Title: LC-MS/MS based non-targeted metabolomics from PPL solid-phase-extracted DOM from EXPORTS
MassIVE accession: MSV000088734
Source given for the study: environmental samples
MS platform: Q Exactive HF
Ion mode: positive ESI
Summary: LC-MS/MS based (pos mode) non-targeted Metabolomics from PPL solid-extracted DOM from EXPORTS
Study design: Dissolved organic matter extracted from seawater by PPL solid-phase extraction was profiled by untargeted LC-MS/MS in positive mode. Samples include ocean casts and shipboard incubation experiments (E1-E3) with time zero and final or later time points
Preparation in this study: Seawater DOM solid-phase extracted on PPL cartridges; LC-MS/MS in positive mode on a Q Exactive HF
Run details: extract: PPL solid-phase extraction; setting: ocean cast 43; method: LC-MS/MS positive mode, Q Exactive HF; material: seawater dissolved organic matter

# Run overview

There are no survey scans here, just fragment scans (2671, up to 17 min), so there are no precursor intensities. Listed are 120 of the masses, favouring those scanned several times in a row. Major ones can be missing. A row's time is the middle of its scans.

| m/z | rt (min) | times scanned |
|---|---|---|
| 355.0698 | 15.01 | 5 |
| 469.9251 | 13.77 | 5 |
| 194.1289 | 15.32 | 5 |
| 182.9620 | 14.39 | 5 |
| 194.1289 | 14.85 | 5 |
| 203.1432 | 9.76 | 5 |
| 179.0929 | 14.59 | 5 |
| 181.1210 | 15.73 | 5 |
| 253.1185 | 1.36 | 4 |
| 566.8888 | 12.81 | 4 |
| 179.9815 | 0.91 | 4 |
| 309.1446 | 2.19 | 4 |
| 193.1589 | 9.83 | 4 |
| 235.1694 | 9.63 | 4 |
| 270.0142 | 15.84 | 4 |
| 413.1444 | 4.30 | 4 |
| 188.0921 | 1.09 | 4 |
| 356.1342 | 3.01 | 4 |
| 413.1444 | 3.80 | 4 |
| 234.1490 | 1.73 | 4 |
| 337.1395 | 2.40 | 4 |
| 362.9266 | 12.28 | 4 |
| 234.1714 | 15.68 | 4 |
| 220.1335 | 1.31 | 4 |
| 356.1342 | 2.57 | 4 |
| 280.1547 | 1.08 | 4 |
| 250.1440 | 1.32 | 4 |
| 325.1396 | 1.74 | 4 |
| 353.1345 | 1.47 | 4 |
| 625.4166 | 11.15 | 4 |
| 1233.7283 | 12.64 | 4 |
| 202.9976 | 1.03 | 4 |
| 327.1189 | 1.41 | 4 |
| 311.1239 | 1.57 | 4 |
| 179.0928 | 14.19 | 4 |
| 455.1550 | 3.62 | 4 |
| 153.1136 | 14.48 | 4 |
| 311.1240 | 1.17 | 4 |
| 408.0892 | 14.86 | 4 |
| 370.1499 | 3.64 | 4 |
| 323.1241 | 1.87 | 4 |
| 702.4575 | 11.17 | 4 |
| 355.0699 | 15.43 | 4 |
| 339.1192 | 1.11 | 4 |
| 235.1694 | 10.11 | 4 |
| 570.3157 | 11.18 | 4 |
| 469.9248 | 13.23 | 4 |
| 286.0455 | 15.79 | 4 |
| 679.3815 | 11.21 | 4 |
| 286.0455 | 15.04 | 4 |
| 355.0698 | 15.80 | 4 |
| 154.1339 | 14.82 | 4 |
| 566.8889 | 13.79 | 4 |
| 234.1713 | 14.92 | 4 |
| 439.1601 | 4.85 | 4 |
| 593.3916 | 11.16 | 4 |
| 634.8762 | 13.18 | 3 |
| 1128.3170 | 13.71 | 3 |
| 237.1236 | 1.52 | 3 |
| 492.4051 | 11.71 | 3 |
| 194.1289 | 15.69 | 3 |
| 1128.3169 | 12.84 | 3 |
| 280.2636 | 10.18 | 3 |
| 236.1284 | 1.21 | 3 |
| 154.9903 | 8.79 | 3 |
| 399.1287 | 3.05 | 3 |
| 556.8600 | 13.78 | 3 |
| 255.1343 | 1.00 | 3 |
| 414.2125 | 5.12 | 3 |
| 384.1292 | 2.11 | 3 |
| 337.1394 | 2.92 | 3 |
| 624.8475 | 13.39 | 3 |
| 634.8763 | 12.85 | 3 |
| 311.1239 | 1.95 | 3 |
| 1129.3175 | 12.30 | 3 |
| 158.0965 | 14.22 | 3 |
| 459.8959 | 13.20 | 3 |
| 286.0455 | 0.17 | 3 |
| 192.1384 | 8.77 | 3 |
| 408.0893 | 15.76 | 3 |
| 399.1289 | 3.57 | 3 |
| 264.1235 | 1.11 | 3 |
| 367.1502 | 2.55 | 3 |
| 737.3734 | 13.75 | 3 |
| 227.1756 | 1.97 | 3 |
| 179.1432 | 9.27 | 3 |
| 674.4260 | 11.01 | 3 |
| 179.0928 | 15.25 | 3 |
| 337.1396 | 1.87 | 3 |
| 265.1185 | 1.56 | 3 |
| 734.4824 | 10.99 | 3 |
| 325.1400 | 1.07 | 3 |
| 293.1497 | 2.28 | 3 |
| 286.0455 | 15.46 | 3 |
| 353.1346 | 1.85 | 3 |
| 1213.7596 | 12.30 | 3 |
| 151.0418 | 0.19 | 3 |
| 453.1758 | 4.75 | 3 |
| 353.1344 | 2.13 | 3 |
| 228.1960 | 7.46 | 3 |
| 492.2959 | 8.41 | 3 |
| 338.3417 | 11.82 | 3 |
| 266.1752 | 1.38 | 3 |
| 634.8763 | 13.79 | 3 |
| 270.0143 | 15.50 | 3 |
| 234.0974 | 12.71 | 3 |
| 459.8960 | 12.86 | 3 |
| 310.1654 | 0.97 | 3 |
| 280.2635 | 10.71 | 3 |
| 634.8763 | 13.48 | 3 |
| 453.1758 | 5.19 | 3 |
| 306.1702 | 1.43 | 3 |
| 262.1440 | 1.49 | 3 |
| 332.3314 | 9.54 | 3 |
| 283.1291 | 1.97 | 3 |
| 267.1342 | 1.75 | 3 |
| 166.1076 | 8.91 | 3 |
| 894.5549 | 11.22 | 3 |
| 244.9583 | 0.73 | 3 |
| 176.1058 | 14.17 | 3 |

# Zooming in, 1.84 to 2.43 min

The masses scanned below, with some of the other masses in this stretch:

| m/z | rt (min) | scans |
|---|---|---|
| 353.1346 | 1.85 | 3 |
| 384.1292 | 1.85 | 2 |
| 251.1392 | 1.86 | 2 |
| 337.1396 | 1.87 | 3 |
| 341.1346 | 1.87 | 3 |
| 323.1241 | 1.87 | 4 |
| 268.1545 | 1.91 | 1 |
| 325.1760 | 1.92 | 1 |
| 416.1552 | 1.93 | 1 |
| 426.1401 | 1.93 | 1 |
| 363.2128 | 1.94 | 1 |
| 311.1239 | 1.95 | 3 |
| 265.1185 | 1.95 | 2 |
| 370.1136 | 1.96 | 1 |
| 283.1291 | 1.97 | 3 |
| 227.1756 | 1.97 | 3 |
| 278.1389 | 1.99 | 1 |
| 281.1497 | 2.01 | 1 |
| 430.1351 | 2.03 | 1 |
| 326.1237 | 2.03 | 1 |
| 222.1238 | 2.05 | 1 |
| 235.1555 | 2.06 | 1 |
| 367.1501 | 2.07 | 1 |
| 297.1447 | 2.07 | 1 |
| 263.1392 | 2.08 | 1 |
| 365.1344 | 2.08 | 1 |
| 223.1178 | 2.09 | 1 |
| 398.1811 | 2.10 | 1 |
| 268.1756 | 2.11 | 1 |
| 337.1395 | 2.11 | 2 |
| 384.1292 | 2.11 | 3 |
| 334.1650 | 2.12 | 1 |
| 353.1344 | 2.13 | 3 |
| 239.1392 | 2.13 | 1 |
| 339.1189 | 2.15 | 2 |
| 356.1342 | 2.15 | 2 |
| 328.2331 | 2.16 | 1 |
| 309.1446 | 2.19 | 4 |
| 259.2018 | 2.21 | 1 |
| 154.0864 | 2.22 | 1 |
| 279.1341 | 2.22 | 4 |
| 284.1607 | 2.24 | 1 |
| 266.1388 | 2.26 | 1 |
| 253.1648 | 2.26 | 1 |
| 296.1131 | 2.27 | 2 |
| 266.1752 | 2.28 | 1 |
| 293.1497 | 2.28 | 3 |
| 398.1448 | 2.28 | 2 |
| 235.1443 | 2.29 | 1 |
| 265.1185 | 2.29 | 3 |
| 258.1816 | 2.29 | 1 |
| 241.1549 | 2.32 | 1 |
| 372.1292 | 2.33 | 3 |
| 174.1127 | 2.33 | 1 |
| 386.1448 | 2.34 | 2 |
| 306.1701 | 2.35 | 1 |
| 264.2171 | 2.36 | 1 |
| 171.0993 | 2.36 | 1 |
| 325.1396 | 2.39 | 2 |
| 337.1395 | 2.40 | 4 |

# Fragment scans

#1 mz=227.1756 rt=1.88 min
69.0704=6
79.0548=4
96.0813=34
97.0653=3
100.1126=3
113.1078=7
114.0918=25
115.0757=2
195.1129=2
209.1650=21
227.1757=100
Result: Ion formula C12H23N2O2+; adduct and structure open.
Peak assignments:
- 227.1757: C12H23N2O2+ (precursor)
- 209.1650: C12H21N2O+ (loss of H2O)
- 115.0757: C6H11O2+
- 114.0918: C6H12NO+
- 113.1078: C6H13N2+
- 100.1126: C6H14N+
- 97.0653: C6H9O+
- 96.0813: C6H10N+
- 79.0548: C6H7+
- 69.0704: C5H9+

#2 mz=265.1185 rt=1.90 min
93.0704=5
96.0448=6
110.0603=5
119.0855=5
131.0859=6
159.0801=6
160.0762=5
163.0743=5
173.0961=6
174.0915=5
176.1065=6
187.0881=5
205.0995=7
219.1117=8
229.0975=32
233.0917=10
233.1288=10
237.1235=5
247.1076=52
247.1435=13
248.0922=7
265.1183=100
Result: Ion formula C13H17N2O4+; adduct and structure open. May be an in-source fragment.
Peak assignments:
- 265.1183: C13H17N2O4+ (precursor)
- 248.0922: C13H14NO4+ (loss of NH3)
- 247.1076: C13H15N2O3+ (loss of H2O)
- 237.1235: C12H17N2O3+ (loss of CO)
- 229.0975: C13H13N2O2+ (loss of 2 H2O)
- 187.0881: C11H11N2O+ (loss of C2H6O3)
- 174.0915: C11H12NO+ (loss of C2H5NO3)
- 173.0961: C12H13O+ (loss of CH4N2O3)
- 160.0762: C10H10NO+
- 159.0801: C11H11O+
- 131.0859: C10H11+
- 119.0855: C9H11+
- 110.0603: C6H8NO+
- 96.0448: C5H6NO+
- 93.0704: C7H9+

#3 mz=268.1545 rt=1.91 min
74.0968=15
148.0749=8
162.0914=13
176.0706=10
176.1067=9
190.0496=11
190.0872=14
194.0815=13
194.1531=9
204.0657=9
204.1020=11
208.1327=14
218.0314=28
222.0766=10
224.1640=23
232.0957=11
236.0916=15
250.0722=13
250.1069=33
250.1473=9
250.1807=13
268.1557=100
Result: Ion formula C14H22NO4+; adduct and structure open. A better scan would help confirm this.

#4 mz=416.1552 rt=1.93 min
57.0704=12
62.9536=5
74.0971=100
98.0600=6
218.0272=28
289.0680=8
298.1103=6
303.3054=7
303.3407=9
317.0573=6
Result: By mass alone: 98.0600 C5H8NO+, 74.0971 C4H12N+, 57.0704 C4H9+.

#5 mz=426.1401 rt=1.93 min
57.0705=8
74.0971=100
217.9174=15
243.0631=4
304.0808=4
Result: By mass alone: 74.0971 C4H12N+, 57.0705 C4H9+.

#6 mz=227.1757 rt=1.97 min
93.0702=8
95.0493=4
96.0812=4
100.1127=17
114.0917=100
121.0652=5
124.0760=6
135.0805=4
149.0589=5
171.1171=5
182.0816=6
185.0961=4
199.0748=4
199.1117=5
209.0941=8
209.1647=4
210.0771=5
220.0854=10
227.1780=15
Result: Ion formula C12H23N2O2+; adduct and structure open.
Peak assignments:
- 227.1780: C12H23N2O2+ (precursor)
- 209.1647: C12H21N2O+ (loss of H2O)
- 135.0805: C9H11O+
- 124.0760: C7H10NO+
- 121.0652: C8H9O+
- 114.0917: C6H12NO+
- 100.1127: C6H14N+
- 96.0812: C6H10N+
- 95.0493: C6H7O+
- 93.0702: C7H9+

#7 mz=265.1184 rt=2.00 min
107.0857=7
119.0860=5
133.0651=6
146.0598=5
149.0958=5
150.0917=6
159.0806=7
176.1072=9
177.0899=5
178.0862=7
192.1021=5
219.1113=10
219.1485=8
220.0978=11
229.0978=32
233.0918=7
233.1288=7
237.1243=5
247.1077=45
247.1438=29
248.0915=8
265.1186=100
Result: Ion formula C13H17N2O4+; adduct and structure open. May be an in-source fragment.
Peak assignments:
- 265.1186: C13H17N2O4+ (precursor)
- 247.1077: C13H15N2O3+ (loss of H2O)
- 237.1243: C12H17N2O3+ (loss of CO)
- 229.0978: C13H13N2O2+ (loss of 2 H2O)
- 220.0978: C12H14NO3+ (loss of CH3NO)
- 192.1021: C11H14NO2+ (loss of C2H3NO2)
- 178.0862: C10H12NO2+ (loss of C3H5NO2)
- 176.1072: C11H14NO+ (loss of C2H3NO3)
- 159.0806: C11H11O+
- 150.0917: C9H12NO+
- 149.0958: C10H13O+
- 146.0598: C9H8NO+
- 133.0651: C9H9O+
- 119.0860: C9H11+
- 107.0857: C8H11+

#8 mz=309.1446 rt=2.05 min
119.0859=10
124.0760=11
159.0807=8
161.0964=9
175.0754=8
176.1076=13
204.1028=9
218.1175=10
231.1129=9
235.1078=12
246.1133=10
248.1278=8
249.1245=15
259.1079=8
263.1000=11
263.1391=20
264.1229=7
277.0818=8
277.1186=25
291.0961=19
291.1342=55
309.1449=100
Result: Ion formula C15H21N2O5+; adduct and structure open.
Peak assignments:
- 309.1449: C15H21N2O5+ (precursor)
- 291.1342: C15H19N2O4+ (loss of H2O)
- 277.1186: C14H17N2O4+ (loss of CH4O)
- 263.1391: C14H19N2O3+ (loss of CH2O2)
- 259.1079: C14H15N2O3+
- 249.1245: C13H17N2O3+ (loss of C2H4O2)
- 246.1133: C14H16NO3+ (loss of CH5NO2)
- 235.1078: C12H15N2O3+ (loss of C3H6O2)
- 231.1129: C13H15N2O2+ (loss of C2H6O3)
- 218.1175: C13H16NO2+ (loss of C2H5NO3)
- 204.1028: C12H14NO2+
- 176.1076: C11H14NO+
- 175.0754: C11H11O2+
- 161.0964: C11H13O+
- 159.0807: C11H11O+
- 124.0760: C7H10NO+
- 119.0859: C9H11+

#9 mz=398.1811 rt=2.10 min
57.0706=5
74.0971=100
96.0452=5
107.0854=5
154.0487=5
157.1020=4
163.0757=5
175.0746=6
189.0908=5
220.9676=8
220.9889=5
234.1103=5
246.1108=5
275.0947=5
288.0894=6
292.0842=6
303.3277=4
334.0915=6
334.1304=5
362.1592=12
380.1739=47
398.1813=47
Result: By mass alone: 96.0452 C5H6NO+, 74.0971 C4H12N+.

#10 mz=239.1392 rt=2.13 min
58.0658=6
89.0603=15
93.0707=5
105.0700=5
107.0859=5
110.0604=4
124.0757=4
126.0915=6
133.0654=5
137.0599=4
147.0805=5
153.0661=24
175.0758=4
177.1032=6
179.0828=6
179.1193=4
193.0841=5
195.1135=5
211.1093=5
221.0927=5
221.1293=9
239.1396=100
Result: Ion formula C12H19N2O3+; adduct and structure open.
Peak assignments:
- 239.1396: C12H19N2O3+ (precursor)
- 221.1293: C12H17N2O2+ (loss of H2O)
- 211.1093: C10H15N2O3+ (loss of C2H4)
- 195.1135: C10H15N2O2+ (loss of C2H4O)
- 179.1193: C10H15N2O+ (loss of C2H4O2)
- 179.0828: C9H11N2O2+ (loss of C3H8O)
- 177.1032: C10H13N2O+ (loss of C2H6O2)
- 175.0758: C11H11O2+
- 153.0661: C7H9N2O2+ (loss of C5H10O)
- 147.0805: C10H11O+ (loss of C2H8N2O2)
- 137.0599: C8H9O2+
- 133.0654: C9H9O+
- 126.0915: C7H12NO+
- 124.0757: C7H10NO+
- 110.0604: C6H8NO+
- 107.0859: C8H11+
- 105.0700: C8H9+
- 93.0707: C7H9+
- 58.0658: C3H8N+

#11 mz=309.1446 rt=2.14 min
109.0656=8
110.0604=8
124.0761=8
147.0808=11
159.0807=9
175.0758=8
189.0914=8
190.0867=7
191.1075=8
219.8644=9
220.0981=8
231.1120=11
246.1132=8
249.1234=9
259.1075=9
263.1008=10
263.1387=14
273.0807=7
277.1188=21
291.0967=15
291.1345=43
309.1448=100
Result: Ion formula C15H21N2O5+; adduct and structure open.
Peak assignments:
- 309.1448: C15H21N2O5+ (precursor)
- 291.1345: C15H19N2O4+ (loss of H2O)
- 277.1188: C14H17N2O4+ (loss of CH4O)
- 249.1234: C13H17N2O3+ (loss of C2H4O2)
- 246.1132: C14H16NO3+ (loss of CH5NO2)
- 220.0981: C12H14NO3+ (loss of C3H7NO2)
- 191.1075: C12H15O2+
- 190.0867: C11H12NO2+
- 189.0914: C12H13O2+
- 175.0758: C11H11O2+
- 159.0807: C11H11O+
- 147.0808: C10H11O+
- 124.0761: C7H10NO+
- 110.0604: C6H8NO+
- 109.0656: C7H9O+

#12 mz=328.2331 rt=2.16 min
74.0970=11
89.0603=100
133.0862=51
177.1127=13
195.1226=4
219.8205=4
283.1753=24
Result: C14H34NO7+; most likely C14H30O7 as [M+NH4]+. No structure assigned. Class: Organooxygen compounds.
Chance of each structure for C14H30O7 [M+NH4]+:
- CCOCCOCCOCCOCCOCCOCCO: 48%
- CCC(O)COCCOCCOCCOCCOCCO: 3%
- something else: 49%
Peak assignments:
- 283.1753: C12H27O7+ (loss of C2H7N)
- 195.1226: C8H19O5+
- 177.1127: C8H17O4+
- 133.0862: C6H13O3+
- 89.0603: C4H9O2+

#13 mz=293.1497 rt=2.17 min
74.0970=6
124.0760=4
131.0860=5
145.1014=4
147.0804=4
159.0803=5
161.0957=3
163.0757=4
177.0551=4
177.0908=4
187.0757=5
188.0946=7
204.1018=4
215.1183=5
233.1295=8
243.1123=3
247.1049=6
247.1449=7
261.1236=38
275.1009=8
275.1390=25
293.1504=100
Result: Ion formula C15H21N2O4+; adduct and structure open.
Peak assignments:
- 293.1504: C15H21N2O4+ (precursor)
- 275.1390: C15H19N2O3+ (loss of H2O)
- 261.1236: C14H17N2O3+ (loss of CH4O)
- 247.1449: C14H19N2O2+ (loss of CH2O2)
- 233.1295: C13H17N2O2+ (loss of C2H4O2)
- 215.1183: C13H15N2O+ (loss of C2H6O3)
- 204.1018: C12H14NO2+ (loss of C3H7NO2)
- 188.0946: C11H12N2O+•
- 187.0757: C12H11O2+
- 177.0908: C11H13O2+
- 177.0551: C10H9O3+
- 163.0757: C10H11O2+
- 161.0957: C11H13O+
- 159.0803: C11H11O+
- 147.0804: C10H11O+
- 145.1014: C11H13+
- 131.0860: C10H11+
- 124.0760: C7H10NO+
- 74.0970: C4H12N+

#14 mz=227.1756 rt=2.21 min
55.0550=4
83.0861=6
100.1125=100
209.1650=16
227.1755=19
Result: Ion formula C12H23N2O2+; adduct and structure open.
Peak assignments:
- 227.1755: C12H23N2O2+ (precursor)
- 209.1650: C12H21N2O+ (loss of H2O)
- 100.1125: C6H14N+
- 83.0861: C6H11+
- 55.0550: C4H7+

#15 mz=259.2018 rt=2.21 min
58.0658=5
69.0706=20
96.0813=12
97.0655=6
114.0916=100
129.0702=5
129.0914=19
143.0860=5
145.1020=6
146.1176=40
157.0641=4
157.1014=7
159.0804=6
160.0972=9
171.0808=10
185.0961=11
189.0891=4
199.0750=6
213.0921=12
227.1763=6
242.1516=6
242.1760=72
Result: C13H27N2O3+; most likely C13H26N2O3 as [M+H]+. No structure assigned. Class: Fatty Acyls.
Chance of each structure for C13H26N2O3 [M+H]+:
- methyl 6-(6-aminohexanoylamino)hexanoate, COC(=O)CCCCCNC(=O)CCCCCN (in silico): 14%
- something else: 86%
Peak assignments:
- 242.1760: C13H24NO3+ (loss of NH3)
- 227.1763: C12H23N2O2+ (loss of CH4O)
- 160.0972: C7H14NO3+ (loss of C6H13N)
- 146.1176: C7H16NO2+
- 145.1020: C11H13+
- 129.0914: C7H13O2+
- 129.0702: C10H9+
- 114.0916: C6H12NO+
- 97.0655: C6H9O+
- 96.0813: C6H10N+
- 69.0706: C5H9+
- 58.0658: C3H8N+

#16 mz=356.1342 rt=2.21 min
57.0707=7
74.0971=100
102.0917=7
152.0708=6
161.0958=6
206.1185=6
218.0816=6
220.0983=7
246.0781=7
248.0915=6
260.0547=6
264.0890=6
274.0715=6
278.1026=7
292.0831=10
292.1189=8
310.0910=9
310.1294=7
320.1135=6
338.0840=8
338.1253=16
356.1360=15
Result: Ion formula C16H22NO8+; adduct and structure open.
Peak assignments:
- 356.1360: C16H22NO8+ (precursor)
- 338.1253: C16H20NO7+ (loss of H2O)
- 320.1135: C16H18NO6+ (loss of 2 H2O)
- 310.1294: C15H20NO6+ (loss of CH2O2)
- 292.1189: C15H18NO5+ (loss of CH2O2 + H2O)
- 292.0831: C14H14NO6+
- 278.1026: C14H16NO5+ (loss of C2H6O3)
- 274.0715: C14H12NO5+
- 220.0983: C12H14NO3+
- 218.0816: C12H12NO3+
- 206.1185: C12H16NO2+
- 161.0958: C11H13O+
- 152.0708: C8H10NO2+
- 102.0917: C5H12NO+
- 74.0971: C4H12N+
- 57.0707: C4H9+

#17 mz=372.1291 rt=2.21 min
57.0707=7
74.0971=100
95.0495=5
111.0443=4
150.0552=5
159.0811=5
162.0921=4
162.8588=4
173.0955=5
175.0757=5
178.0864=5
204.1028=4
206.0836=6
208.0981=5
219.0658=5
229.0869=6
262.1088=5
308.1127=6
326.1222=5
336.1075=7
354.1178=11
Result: Ion formula probably C16H22NO9+.
Chance of each structure for C16H21NO9 [M+H]+:
- O=C(O)c1cc(NCCC2OC(CO)C(O)C(O)C2O)cc(C(=O)O)c1: 14%
- something else: 86%
Peak assignments:
- 262.1088: C14H16NO4+
- 229.0869: C14H13O3+
- 219.0658: C12H11O4+
- 208.0981: C11H14NO3+
- 204.1028: C12H14NO2+
- 178.0864: C10H12NO2+
- 175.0757: C11H11O2+
- 162.0921: C10H12NO+
- 159.0811: C11H11O+
- 150.0552: C8H8NO2+
- 111.0443: C6H7O2+
- 95.0495: C6H7O+
- 74.0971: C4H12N+
- 57.0707: C4H9+

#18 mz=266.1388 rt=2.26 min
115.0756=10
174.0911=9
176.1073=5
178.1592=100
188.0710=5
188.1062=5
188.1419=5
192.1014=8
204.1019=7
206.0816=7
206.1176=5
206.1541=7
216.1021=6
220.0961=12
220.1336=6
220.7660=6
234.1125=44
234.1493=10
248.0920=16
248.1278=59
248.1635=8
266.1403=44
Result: Ion formula C14H20NO4+; adduct and structure open.
Peak assignments:
- 266.1403: C14H20NO4+ (precursor)
- 234.1125: C13H16NO3+ (loss of CH4O)
- 220.1336: C13H18NO2+ (loss of CH2O2)
- 216.1021: C13H14NO2+
- 206.1176: C12H16NO2+ (loss of C2H4O2)
- 206.0816: C11H12NO3+ (loss of C3H8O)
- 204.1019: C12H14NO2+ (loss of C2H6O2)
- 188.0710: C11H10NO2+
- 178.1592: C12H20N+ (loss of C2O4)
- 176.1073: C11H14NO+ (loss of C3H6O3)
- 174.0911: C11H12NO+ (loss of C3H8O3)
- 115.0756: C6H11O2+

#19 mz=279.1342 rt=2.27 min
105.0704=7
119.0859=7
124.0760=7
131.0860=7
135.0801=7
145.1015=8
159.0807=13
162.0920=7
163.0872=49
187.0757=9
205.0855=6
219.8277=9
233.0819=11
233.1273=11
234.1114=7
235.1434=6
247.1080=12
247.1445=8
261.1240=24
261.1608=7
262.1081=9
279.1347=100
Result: Ion formula probably C14H19N2O4+.
Peak assignments:
- 279.1347: C14H19N2O4+ (precursor)
- 262.1081: C14H16NO4+ (loss of NH3)
- 261.1240: C14H17N2O3+ (loss of H2O)
- 247.1080: C13H15N2O3+ (loss of CH4O)
- 233.0819: C13H13O4+ (loss of CH6N2)
- 187.0757: C12H11O2+ (loss of C2H8N2O2)
- 163.0872: C9H11N2O+
- 162.0920: C10H12NO+
- 159.0807: C11H11O+
- 145.1015: C11H13+
- 135.0801: C9H11O+
- 131.0860: C10H11+
- 124.0760: C7H10NO+
- 119.0859: C9H11+
- 105.0704: C8H9+

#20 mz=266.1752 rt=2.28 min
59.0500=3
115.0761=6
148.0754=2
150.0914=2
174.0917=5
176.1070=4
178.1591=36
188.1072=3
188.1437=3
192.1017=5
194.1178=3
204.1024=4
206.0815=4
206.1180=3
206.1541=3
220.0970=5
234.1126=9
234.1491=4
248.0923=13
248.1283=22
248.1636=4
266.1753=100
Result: Ion formula C15H24NO3+; adduct and structure open.
Peak assignments:
- 266.1753: C15H24NO3+ (precursor)
- 234.1491: C14H20NO2+ (loss of CH4O)
- 206.1541: C13H20NO+ (loss of C2H4O2)
- 206.1180: C12H16NO2+ (loss of C3H8O)
- 204.1024: C12H14NO2+
- 194.1178: C11H16NO2+ (loss of C4H8O)
- 192.1017: C11H14NO2+ (loss of C4H10O)
- 188.1437: C13H18N+ (loss of C2H6O3)
- 188.1072: C12H14NO+
- 178.1591: C12H20N+ (loss of C3H4O3)
- 176.1070: C11H14NO+ (loss of C4H10O2)
- 150.0914: C9H12NO+
- 148.0754: C9H10NO+
- 115.0761: C6H11O2+
- 59.0500: C3H7O+

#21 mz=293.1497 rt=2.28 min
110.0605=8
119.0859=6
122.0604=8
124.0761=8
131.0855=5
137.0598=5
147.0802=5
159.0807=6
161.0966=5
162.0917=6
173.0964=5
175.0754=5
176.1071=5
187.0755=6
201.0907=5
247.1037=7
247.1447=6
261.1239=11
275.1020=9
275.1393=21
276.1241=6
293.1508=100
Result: Ion formula C15H21N2O4+; adduct and structure open.
Chance of each structure for C15H20N2O4 [M+H]+:
- Epiderstatin, CC1CC(C)C(O)=NC1=CC(=O)CC1CC(=O)N=C(O)C1: 15%
- Bripiodionen, CC(C)C1OC(=C2C(=O)C(CC(N)=O)N=C2O)C=CC1C: 3%
- something else: 82%
Peak assignments:
- 293.1508: C15H21N2O4+ (precursor)
- 276.1241: C15H18NO4+ (loss of NH3)
- 275.1393: C15H19N2O3+ (loss of H2O)
- 261.1239: C14H17N2O3+ (loss of CH4O)
- 247.1447: C14H19N2O2+ (loss of CH2O2)
- 187.0755: C12H11O2+
- 176.1071: C11H14NO+
- 175.0754: C11H11O2+
- 173.0964: C12H13O+
- 162.0917: C10H12NO+
- 161.0966: C11H13O+
- 159.0807: C11H11O+
- 147.0802: C10H11O+
- 137.0598: C8H9O2+
- 131.0855: C10H11+
- 124.0761: C7H10NO+
- 122.0604: C7H8NO+
- 119.0859: C9H11+
- 110.0605: C6H8NO+

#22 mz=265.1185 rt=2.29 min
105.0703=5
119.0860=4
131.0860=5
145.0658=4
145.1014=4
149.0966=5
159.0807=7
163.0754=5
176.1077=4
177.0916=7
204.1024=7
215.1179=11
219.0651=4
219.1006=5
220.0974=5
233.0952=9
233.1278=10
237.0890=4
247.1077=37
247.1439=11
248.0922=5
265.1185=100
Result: Ion formula C13H17N2O4+; adduct and structure open.
Peak assignments:
- 265.1185: C13H17N2O4+ (precursor)
- 248.0922: C13H14NO4+ (loss of NH3)
- 247.1077: C13H15N2O3+ (loss of H2O)
- 220.0974: C12H14NO3+ (loss of CH3NO)
- 219.0651: C12H11O4+ (loss of CH6N2)
- 204.1024: C12H14NO2+ (loss of CH3NO2)
- 177.0916: C11H13O2+ (loss of C2H4N2O2)
- 176.1077: C11H14NO+ (loss of C2H3NO3)
- 163.0754: C10H11O2+
- 159.0807: C11H11O+
- 149.0966: C10H13O+
- 145.1014: C11H13+
- 145.0658: C10H9O+
- 131.0860: C10H11+
- 119.0860: C9H11+
- 105.0703: C8H9+

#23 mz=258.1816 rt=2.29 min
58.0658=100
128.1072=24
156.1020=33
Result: Ion formula C12H24N3O3+; adduct and structure open. Class: Carboxylic acids and derivatives.
Peak assignments:
- 156.1020: C8H14NO2+
- 128.1072: C7H14NO+
- 58.0658: C3H8N+

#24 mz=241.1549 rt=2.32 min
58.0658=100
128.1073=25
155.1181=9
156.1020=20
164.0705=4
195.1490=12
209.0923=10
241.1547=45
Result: Ion formula C12H21N2O3+; adduct and structure open.
Peak assignments:
- 241.1547: C12H21N2O3+ (precursor)
- 195.1490: C11H19N2O+ (loss of CH2O2)
- 164.0705: C9H10NO2+
- 156.1020: C8H14NO2+ (loss of C4H7NO)
- 155.1181: C8H15N2O+ (loss of C4H6O2)
- 128.1073: C7H14NO+
- 58.0658: C3H8N+

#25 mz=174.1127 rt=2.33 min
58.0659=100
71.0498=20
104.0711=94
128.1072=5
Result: C8H16NO3+; most likely C8H15NO3 as [M+H]+. No structure assigned. Class: Carboxylic acids and derivatives.
Peak assignments:
- 128.1072: C7H14NO+ (loss of CH2O2)
- 104.0711: C4H10NO2+ (loss of C4H6O)
- 71.0498: C4H7O+
- 58.0659: C3H8N+

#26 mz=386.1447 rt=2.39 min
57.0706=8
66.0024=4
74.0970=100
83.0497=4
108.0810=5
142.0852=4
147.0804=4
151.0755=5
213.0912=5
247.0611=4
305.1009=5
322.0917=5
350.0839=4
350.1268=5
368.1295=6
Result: Ion formula probably C17H24NO9+. Another ion of the same compound would help confirm this.
Peak assignments:
- 213.0912: C14H13O2+
- 151.0755: C9H11O2+
- 147.0804: C10H11O+
- 108.0810: C7H10N+
- 83.0497: C5H7O+
- 74.0970: C4H12N+
- 57.0706: C4H9+

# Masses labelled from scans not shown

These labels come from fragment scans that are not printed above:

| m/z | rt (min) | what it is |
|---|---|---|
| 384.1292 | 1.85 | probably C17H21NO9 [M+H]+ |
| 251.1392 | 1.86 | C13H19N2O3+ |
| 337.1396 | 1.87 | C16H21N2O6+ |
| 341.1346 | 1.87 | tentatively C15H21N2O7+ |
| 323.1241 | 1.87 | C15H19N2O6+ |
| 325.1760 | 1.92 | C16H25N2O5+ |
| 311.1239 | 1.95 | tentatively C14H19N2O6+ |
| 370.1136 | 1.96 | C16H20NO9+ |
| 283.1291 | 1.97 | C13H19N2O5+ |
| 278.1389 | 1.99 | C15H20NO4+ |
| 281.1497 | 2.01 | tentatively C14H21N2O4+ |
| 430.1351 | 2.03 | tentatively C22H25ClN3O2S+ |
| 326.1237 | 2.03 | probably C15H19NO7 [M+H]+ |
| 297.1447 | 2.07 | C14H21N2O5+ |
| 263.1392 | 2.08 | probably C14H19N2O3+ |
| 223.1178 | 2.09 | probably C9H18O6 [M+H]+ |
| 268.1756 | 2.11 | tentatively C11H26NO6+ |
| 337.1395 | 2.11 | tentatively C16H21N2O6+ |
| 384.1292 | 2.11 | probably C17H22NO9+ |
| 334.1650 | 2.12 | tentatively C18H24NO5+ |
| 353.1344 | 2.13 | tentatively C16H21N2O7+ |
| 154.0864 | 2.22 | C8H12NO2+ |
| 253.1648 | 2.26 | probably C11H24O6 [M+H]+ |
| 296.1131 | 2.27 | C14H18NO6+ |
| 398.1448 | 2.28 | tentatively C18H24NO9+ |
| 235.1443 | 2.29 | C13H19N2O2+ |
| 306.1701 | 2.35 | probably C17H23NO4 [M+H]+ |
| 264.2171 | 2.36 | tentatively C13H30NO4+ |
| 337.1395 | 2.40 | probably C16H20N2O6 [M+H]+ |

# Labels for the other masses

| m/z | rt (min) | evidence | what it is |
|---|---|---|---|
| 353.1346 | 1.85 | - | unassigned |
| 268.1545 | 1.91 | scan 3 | probably C14H22NO4+ |
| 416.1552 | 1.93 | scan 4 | unassigned |
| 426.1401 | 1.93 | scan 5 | unassigned |
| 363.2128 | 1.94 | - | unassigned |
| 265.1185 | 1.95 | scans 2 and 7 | C13H17N2O4+ |
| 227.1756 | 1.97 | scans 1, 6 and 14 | C12H23N2O2+ |
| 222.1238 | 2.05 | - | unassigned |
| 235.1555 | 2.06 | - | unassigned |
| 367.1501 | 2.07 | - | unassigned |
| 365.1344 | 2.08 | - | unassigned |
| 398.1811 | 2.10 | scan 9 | unassigned |
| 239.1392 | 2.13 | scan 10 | C12H19N2O3+ |
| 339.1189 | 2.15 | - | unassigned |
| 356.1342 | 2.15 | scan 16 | C16H22NO8+ |
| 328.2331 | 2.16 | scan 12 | probably C14H30O7 [M+NH4]+, in a PEG-type series, so probably a contaminant |
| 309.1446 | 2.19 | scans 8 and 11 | C15H21N2O5+ |
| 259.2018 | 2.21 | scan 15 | probably C13H26N2O3 [M+H]+ |
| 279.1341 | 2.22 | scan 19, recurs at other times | tentatively C14H19N2O4+ (perhaps background, or a peak's tail) |
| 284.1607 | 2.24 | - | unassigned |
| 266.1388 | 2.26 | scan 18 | C14H20NO4+ |
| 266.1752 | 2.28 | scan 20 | C15H24NO3+ |
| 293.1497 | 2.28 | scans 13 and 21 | C15H21N2O4+ |
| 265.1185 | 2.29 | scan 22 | C13H17N2O4+ |
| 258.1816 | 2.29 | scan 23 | C12H24N3O3+ |
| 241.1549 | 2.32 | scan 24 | C12H21N2O3+ |
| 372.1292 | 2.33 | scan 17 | tentatively C16H22NO9+ |
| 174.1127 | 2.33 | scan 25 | probably C8H15NO3 [M+H]+ |
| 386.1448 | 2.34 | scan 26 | tentatively C17H24NO9+ |
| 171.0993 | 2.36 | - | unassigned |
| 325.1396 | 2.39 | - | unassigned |